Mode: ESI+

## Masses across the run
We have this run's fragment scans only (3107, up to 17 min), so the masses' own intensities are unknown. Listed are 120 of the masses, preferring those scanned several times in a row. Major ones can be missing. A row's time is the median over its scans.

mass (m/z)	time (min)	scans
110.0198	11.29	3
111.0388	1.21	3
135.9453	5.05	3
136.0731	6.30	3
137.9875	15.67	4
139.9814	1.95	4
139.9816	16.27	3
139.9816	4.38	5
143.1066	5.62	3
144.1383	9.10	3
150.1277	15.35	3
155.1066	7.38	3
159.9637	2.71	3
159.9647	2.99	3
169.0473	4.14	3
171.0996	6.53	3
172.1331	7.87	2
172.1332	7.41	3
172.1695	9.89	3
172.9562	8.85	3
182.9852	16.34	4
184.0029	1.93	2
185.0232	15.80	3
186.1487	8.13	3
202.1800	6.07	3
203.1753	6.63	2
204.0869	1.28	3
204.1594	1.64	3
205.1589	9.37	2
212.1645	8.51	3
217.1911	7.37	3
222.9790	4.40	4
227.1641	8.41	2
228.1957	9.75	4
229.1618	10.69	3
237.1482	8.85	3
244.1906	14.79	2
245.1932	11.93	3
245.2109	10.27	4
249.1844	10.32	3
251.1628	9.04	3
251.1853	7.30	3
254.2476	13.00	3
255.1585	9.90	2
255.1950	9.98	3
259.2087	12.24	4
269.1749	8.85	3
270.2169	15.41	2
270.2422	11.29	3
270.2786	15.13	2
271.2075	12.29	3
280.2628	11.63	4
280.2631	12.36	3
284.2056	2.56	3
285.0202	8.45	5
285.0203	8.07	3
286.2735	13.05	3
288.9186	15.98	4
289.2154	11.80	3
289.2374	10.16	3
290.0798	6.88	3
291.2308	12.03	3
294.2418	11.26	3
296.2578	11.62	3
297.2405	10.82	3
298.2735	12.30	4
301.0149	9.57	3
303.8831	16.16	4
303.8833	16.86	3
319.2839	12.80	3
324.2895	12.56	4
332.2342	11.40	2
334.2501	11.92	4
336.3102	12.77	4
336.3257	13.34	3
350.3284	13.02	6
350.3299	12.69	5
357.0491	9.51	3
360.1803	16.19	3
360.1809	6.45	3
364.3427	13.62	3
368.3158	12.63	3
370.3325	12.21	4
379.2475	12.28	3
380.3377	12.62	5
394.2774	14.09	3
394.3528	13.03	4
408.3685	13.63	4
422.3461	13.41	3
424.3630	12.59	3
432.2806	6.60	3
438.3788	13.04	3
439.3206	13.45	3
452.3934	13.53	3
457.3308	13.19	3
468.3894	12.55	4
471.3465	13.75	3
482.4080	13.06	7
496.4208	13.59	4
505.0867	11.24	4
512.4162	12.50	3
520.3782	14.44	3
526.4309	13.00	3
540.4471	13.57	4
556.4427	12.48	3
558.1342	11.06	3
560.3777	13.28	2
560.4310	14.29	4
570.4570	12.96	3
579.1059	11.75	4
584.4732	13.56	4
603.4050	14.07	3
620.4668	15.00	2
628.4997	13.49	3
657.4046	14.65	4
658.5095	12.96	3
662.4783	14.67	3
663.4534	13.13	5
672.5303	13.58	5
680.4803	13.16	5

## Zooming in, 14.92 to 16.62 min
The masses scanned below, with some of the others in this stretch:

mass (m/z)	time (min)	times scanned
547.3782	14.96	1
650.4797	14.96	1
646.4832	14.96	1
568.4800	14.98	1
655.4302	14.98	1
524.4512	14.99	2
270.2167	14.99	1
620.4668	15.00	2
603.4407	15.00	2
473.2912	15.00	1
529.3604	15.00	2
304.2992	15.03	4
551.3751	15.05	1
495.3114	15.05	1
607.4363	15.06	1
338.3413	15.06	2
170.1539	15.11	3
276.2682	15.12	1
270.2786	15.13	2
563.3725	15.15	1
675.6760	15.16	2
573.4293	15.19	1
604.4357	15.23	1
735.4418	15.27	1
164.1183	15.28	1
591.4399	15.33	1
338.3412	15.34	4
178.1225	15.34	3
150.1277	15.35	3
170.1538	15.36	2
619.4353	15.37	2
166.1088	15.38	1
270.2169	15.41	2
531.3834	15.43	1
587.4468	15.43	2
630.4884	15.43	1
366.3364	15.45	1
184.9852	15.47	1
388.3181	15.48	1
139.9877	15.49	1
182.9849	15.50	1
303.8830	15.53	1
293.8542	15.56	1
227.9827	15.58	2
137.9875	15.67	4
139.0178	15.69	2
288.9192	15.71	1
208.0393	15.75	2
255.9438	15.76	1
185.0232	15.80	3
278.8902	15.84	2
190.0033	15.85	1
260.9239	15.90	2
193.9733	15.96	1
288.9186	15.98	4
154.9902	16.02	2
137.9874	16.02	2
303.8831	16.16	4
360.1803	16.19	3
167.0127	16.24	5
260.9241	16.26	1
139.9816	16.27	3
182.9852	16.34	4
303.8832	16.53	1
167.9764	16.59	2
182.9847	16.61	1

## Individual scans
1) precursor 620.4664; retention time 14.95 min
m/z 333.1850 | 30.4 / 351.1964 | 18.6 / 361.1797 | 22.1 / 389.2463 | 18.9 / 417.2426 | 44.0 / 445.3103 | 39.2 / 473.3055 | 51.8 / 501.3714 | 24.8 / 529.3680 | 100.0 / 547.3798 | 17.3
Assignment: Best ion formula, uncertain: C40H62NO4+. Another ion of the same compound would help confirm this. Some main peaks are unassigned, so the spectrum may be mixed.

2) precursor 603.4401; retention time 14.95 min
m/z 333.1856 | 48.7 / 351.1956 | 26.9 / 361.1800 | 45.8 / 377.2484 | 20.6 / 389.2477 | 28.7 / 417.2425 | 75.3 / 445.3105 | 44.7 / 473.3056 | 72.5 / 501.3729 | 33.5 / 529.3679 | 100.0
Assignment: Best ion formula, uncertain: C40H59O4+.
Peaks: m/z 529.3679 C36H49O3+ (loss of C4H10O) | m/z 501.3729 C35H49O2+ | m/z 473.3056 C32H41O3+ | m/z 445.3105 C31H41O2+ | m/z 417.2425 C28H33O3+ | m/z 389.2477 C27H33O2+ | m/z 377.2484 C26H33O2+ | m/z 361.1800 C24H25O3+ | m/z 351.1956 C23H27O3+ | m/z 333.1856 C23H25O2+

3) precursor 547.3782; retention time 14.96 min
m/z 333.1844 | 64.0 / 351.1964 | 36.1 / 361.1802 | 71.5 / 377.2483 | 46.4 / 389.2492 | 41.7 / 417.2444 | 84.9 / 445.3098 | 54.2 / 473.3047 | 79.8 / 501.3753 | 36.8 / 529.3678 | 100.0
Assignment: Best ion formula, uncertain: C36H51O4+.
Peaks: m/z 529.3678 C36H49O3+ (loss of H2O) | m/z 501.3753 C35H49O2+ (loss of CH2O2) | m/z 473.3047 C32H41O3+ (loss of C4H10O) | m/z 445.3098 C31H41O2+ | m/z 417.2444 C28H33O3+ | m/z 389.2492 C27H33O2+ | m/z 377.2483 C26H33O2+ | m/z 361.1802 C24H25O3+ | m/z 351.1964 C23H27O3+ | m/z 333.1844 C23H25O2+

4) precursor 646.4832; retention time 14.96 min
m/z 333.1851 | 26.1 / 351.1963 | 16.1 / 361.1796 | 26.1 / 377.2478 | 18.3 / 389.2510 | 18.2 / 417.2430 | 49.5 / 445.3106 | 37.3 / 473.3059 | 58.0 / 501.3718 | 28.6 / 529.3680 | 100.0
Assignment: Candidate ion formulas, none certain: C42H64NO4+, score 0.59. Under C42H64NO4+: assigned ions: 529.3680 C36H49O3+, 501.3718 C35H49O2+, 473.3059 C32H41O3+, 445.3106 C31H41O2+, 417.2430 C28H33O3+, 377.2478 C26H33O2+, 361.1796 C24H25O3+, 351.1963 C23H27O3+, 333.1851 C23H25O2+. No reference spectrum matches.

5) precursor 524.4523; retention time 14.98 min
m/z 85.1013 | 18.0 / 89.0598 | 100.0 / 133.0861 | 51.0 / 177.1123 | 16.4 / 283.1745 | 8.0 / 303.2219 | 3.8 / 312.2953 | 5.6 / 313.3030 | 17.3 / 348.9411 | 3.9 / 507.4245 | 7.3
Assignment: Tentatively CCCCCCCCCCCCCCCCOCCOCCOCCOCCOCCOCCO or a related isomer (C28H58O7, [M+NH4]+). Likely class: Organooxygen compounds.
Peaks: m/z 507.4245 C28H59O7+ (loss of NH3) | m/z 283.1745 C12H27O7+ | m/z 85.1013 C6H13+

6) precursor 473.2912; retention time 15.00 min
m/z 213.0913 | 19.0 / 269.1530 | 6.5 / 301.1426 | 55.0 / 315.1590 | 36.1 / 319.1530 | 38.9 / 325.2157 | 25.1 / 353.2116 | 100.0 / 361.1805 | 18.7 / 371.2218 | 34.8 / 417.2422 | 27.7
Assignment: Candidate ion formulas, none certain: C28H41O6+, score 0.27. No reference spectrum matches.

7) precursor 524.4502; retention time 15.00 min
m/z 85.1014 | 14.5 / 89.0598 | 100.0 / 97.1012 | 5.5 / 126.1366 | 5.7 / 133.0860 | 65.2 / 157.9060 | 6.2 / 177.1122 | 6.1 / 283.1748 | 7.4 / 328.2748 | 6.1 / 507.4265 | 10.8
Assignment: Tentatively CCCCCCCCCCCCCCCCOCCOCCOCCOCCOCCOCCO or a related isomer (C28H58O7, [M+NH4]+).
Peaks: m/z 507.4265 C28H59O7+ (loss of NH3) | m/z 283.1748 C12H27O7+ | m/z 97.1012 C7H13+ | m/z 85.1014 C6H13+

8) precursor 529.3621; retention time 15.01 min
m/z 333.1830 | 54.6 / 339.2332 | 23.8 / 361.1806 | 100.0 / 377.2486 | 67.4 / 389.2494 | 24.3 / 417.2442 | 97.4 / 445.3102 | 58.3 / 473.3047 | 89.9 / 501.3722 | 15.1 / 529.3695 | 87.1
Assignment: Formula: undetermined. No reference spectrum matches.

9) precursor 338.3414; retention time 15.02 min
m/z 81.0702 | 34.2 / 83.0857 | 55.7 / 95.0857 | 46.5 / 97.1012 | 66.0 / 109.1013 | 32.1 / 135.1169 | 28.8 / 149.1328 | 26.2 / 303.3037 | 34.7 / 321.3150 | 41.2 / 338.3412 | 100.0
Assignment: C22H44NO+; most likely C22H43NO as [M+H]+. No structure assigned.
Peaks: m/z 338.3412 precursor | m/z 321.3150 C22H41O+ (loss of NH3) | m/z 303.3037 C22H39+ (loss of H2O + NH3) | m/z 149.1328 C11H17+ | m/z 135.1169 C10H15+ | m/z 109.1013 C8H13+ | m/z 97.1012 C7H13+ | m/z 95.0857 C7H11+ | m/z 83.0857 C6H11+ | m/z 81.0702 C6H9+

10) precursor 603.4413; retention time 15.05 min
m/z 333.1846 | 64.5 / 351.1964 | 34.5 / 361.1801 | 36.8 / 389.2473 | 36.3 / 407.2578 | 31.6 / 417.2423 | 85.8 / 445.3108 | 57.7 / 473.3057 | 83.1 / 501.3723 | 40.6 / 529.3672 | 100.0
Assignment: Best ion formula, uncertain: C40H59O4+.
Peaks: m/z 529.3672 C36H49O3+ (loss of C4H10O) | m/z 501.3723 C35H49O2+ | m/z 473.3057 C32H41O3+ | m/z 445.3108 C31H41O2+ | m/z 417.2423 C28H33O3+ | m/z 407.2578 C27H35O3+ | m/z 389.2473 C27H33O2+ | m/z 361.1801 C24H25O3+ | m/z 351.1964 C23H27O3+ | m/z 333.1846 C23H25O2+

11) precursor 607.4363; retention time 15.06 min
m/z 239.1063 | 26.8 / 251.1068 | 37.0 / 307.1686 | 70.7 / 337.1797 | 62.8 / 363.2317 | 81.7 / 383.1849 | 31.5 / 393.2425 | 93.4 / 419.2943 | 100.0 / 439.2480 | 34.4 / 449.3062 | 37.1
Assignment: Candidate ion formulas, none certain: C39H59O5+, score 0.65. If right, neutral C39H58O5, [M+H]+. Under C39H59O5+: assigned ions: 449.3062 C30H41O3+, 439.2480 C27H35O5+, 419.2943 C29H39O2+, 393.2425 C26H33O3+, 383.1849 C23H27O5+, 363.2317 C25H31O2+, 337.1797 C22H25O3+, 307.1686 C21H23O2+, 251.1068 C17H15O2+, 239.1063 C16H15O2+. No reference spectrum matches.

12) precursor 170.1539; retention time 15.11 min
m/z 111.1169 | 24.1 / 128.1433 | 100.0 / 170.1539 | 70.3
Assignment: C10H20NO+; most likely C10H19NO as [M+H]+. No structure assigned.
Peaks: m/z 170.1539 precursor | m/z 128.1433 C8H18N+ (loss of C2H2O) | m/z 111.1169 C8H15+ (loss of C2H5NO)

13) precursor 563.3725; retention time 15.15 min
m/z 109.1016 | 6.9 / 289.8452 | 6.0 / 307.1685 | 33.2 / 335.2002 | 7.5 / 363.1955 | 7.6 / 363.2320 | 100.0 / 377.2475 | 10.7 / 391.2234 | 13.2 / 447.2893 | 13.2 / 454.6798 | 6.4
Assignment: Candidate ion formulas, none certain: C36H51O5+, score 0.72. Under C36H51O5+: peaks explained: 447.2893 C30H39O3+, 377.2475 C26H33O2+, 363.2320 C25H31O2+, 363.1955 C24H27O3+, 335.2002 C23H27O2+, 307.1685 C21H23O2+, 109.1016 C8H13+. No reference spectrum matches.

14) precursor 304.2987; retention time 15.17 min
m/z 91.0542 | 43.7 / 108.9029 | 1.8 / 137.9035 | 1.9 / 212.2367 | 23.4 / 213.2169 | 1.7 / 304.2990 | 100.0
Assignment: Composition C21H38N+; not identified further.
Peaks: m/z 304.2990 precursor | m/z 212.2367 C14H30N+ (loss of C7H8) | m/z 91.0542 C7H7+

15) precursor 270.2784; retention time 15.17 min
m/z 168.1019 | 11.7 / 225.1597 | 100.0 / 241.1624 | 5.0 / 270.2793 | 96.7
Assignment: Best ion formula, uncertain: C17H36NO+.

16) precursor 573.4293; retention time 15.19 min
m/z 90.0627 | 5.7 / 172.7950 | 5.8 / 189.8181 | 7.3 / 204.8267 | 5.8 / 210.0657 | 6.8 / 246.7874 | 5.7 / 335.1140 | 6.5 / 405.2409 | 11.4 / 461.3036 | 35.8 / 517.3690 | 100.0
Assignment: Precursor loses C4H8 to 517.3690. Candidate ion formulas, none certain: C39H57O3+, score 0.41. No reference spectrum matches.

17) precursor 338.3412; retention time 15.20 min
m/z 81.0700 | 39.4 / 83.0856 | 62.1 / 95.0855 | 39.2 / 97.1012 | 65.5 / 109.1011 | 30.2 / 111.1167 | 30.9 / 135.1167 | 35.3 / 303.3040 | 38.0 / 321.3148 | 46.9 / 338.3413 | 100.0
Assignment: Composition C22H44NO+; not identified further. Likely class: Fatty Acyls. May be an in-source fragment.
Peaks: m/z 338.3413 precursor | m/z 321.3148 C22H41O+ (loss of NH3) | m/z 303.3040 C22H39+ (loss of H2O + NH3) | m/z 135.1167 C10H15+ | m/z 111.1167 C8H15+ | m/z 109.1011 C8H13+ | m/z 97.1012 C7H13+ | m/z 95.0855 C7H11+ | m/z 83.0856 C6H11+ | m/z 81.0700 C6H9+

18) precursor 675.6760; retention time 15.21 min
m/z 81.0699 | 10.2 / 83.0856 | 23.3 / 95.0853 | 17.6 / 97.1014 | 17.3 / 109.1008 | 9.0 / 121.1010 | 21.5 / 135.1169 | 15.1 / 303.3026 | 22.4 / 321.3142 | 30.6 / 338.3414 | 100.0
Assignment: Composition C44H87N2O2+; not identified further.
Peaks: m/z 338.3414 C22H44NO+ | m/z 321.3142 C22H41O+ | m/z 135.1169 C10H15+ | m/z 121.1010 C9H13+ | m/z 109.1008 C8H13+ | m/z 97.1014 C7H13+ | m/z 95.0853 C7H11+ | m/z 83.0856 C6H11+ | m/z 81.0699 C6H9+

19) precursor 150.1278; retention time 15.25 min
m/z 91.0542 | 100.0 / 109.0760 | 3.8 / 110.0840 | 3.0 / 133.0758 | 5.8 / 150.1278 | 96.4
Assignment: Composition C10H16N+; not identified further.
Peaks: m/z 150.1278 precursor | m/z 91.0542 C7H7+ (loss of C3H9N)

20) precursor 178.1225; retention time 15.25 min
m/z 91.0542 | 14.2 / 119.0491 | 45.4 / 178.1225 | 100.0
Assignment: Composition C11H16NO+; not identified further.
Peaks: m/z 178.1225 precursor | m/z 119.0491 C8H7O+ (loss of C3H9N) | m/z 91.0542 C7H7+ (loss of C4H9NO)

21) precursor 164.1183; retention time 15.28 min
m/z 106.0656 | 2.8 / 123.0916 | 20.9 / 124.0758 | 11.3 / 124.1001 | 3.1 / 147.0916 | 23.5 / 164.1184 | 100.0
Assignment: Composition C9H14N3+; not identified further.
Peaks: m/z 164.1184 precursor | m/z 147.0916 C9H11N2+ (loss of NH3) | m/z 123.0916 C7H11N2+ (loss of C2H3N) | m/z 106.0656 C7H8N+ (loss of C2H6N2)

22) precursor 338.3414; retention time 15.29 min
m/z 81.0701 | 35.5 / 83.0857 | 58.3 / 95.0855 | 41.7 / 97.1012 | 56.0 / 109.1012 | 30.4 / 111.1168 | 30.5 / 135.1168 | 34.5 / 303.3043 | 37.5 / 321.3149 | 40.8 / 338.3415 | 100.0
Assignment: C22H44NO+; most likely C22H43NO as [M+H]+. No structure assigned.
Peaks: m/z 338.3415 precursor | m/z 321.3149 C22H41O+ (loss of NH3) | m/z 303.3043 C22H39+ (loss of H2O + NH3) | m/z 135.1168 C10H15+ | m/z 111.1168 C8H15+ | m/z 109.1012 C8H13+ | m/z 97.1012 C7H13+ | m/z 95.0855 C7H11+ | m/z 83.0857 C6H11+ | m/z 81.0701 C6H9+

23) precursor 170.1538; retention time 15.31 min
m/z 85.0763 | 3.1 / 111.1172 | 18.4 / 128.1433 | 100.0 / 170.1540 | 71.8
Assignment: C10H20NO+; most likely C10H19NO as [M+H]+. No structure assigned.
Peaks: m/z 170.1540 precursor | m/z 128.1433 C8H18N+ (loss of C2H2O) | m/z 111.1172 C8H15+ (loss of C2H5NO)

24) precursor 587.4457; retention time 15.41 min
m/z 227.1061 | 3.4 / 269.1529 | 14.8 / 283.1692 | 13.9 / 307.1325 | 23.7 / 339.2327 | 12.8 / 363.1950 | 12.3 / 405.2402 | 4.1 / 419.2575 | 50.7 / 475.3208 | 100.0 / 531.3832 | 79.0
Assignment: Precursor loses C4H8 to 531.3832. Candidate ion formulas, none certain: C40H59O3+, score 0.78. Under C40H59O3+: peaks explained: 531.3832 C36H51O3+, 475.3208 C32H43O3+, 419.2575 C28H35O3+, 405.2402 C27H33O3+, 363.1950 C24H27O3+, 339.2327 C23H31O2+, 307.1325 C20H19O3+, 283.1692 C19H23O2+, 269.1529 C18H21O2+. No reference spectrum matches.

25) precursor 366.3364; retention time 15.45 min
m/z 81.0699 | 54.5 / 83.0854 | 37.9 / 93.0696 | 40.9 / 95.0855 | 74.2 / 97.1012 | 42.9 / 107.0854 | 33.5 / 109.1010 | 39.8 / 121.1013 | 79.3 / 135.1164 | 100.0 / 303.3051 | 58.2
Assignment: Composition C23H44NO2+; not identified further.
Peaks: m/z 303.3051 C22H39+ (loss of CH5NO2) | m/z 135.1164 C10H15+ | m/z 121.1013 C9H13+ | m/z 109.1010 C8H13+ | m/z 107.0854 C8H11+ | m/z 97.1012 C7H13+ | m/z 95.0855 C7H11+ | m/z 93.0696 C7H9+ | m/z 83.0854 C6H11+ | m/z 81.0699 C6H9+
Candidates for C23H40O2 [M+NH4]+, with the chance of each: 7-pentadecyl-3-oxatricyclo[3.2.1.11,5]nonan-2-one, CCCCCCCCCCCCCCCC1CC23COC(=O)C1(C2)C3, p=0.06 | CC(C)CCCCCCCCCCCCC1CC23COC(=O)C1(C2)C3, p=0.03 | C=C1CC(CCCCCCCCC=CCCCCCCCC)OC1=O (in silico), p=0.03 | none of these, p=0.88

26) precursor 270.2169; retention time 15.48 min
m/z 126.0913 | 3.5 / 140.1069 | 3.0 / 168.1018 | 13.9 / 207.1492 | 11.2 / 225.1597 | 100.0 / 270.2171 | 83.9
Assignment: C14H28N3O2+; most likely C14H27N3O2 as [M+H]+. No structure assigned.
Peaks: m/z 270.2171 precursor | m/z 225.1597 C12H21N2O2+ (loss of C2H7N) | m/z 207.1492 C12H19N2O+ | m/z 168.1018 C9H14NO2+

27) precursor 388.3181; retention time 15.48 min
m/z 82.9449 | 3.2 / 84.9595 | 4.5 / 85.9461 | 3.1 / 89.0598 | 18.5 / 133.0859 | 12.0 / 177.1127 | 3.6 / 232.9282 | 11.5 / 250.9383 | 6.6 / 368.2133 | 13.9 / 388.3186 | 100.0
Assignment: Composition C23H43NNaO2+; not identified further. Another ion of the same compound would help confirm this.

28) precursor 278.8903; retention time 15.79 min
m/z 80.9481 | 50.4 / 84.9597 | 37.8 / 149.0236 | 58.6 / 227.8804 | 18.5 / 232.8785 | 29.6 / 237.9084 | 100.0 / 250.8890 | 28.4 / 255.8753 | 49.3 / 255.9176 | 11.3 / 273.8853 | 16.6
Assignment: Likely inorganic or metal-containing ion.

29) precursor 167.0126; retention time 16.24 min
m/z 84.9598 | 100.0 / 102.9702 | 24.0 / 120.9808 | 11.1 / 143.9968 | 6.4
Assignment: Likely inorganic or metal-containing ion.

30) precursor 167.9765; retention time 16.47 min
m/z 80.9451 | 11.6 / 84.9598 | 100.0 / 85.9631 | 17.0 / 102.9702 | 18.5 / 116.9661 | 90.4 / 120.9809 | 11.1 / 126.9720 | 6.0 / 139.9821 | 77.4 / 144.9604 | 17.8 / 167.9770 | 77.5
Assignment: Likely inorganic or metal-containing ion.

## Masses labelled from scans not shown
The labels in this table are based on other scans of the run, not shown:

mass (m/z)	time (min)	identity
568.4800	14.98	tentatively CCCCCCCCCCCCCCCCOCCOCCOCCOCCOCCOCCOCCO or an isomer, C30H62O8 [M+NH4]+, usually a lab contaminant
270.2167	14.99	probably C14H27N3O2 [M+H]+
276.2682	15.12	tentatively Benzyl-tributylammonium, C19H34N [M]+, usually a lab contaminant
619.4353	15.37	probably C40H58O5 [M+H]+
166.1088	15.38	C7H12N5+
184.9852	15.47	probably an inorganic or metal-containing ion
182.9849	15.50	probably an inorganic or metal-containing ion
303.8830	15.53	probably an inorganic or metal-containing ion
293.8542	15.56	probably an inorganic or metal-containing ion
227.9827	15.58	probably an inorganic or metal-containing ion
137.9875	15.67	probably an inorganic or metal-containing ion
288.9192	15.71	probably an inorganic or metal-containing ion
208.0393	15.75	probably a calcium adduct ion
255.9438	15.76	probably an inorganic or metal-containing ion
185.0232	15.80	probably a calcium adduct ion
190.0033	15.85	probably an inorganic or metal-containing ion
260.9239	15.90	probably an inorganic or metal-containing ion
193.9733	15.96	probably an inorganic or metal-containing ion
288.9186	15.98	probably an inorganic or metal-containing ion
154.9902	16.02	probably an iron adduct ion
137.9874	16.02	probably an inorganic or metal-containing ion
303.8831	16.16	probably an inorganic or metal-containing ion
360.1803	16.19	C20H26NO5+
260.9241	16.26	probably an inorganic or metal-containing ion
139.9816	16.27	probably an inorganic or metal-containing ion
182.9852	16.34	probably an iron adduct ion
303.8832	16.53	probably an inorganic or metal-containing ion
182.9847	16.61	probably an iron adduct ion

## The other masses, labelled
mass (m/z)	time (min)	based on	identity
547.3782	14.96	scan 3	tentatively C36H51O4+
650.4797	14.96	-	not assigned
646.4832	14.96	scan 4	not assigned
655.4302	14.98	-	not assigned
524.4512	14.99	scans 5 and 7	tentatively CCCCCCCCCCCCCCCCOCCOCCOCCOCCOCCOCCO or an isomer, C28H58O7 [M+NH4]+, usually a lab contaminant
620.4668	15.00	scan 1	tentatively C40H62NO4+ (the spectrum may be mixed)
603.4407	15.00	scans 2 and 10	tentatively C40H59O4+
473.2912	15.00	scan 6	not assigned
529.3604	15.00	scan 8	not assigned
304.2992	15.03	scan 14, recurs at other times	C21H38N+ (perhaps background, or a peak's tail)
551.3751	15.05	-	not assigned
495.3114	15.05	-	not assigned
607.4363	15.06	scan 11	not assigned
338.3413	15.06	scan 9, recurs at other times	probably C22H43NO [M+H]+ (perhaps background, or a peak's tail)
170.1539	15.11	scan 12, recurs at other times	probably C10H19NO [M+H]+ (perhaps background, or a peak's tail)
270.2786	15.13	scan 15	tentatively C17H36NO+
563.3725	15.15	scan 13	not assigned
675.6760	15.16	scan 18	C44H87N2O2+
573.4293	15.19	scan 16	not assigned
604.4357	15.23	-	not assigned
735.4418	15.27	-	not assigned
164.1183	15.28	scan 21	C9H14N3+
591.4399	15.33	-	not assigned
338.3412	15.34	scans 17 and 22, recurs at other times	probably C22H43NO [M+H]+ (perhaps background, or a peak's tail)
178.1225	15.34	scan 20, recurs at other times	C11H16NO+ (perhaps background, or a peak's tail)
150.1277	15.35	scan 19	C10H16N+
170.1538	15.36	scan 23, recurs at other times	probably C10H19NO [M+H]+ (perhaps background, or a peak's tail)
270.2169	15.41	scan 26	probably C14H27N3O2 [M+H]+
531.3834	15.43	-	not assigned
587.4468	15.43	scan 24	not assigned
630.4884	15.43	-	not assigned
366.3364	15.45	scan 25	C23H44NO2+
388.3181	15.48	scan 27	probably C23H43NNaO2+
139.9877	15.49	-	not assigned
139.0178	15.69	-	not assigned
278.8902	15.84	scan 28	probably an inorganic or metal-containing ion
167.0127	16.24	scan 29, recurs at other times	probably an inorganic or metal-containing ion (perhaps background, or a peak's tail)
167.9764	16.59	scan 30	probably an inorganic or metal-containing ion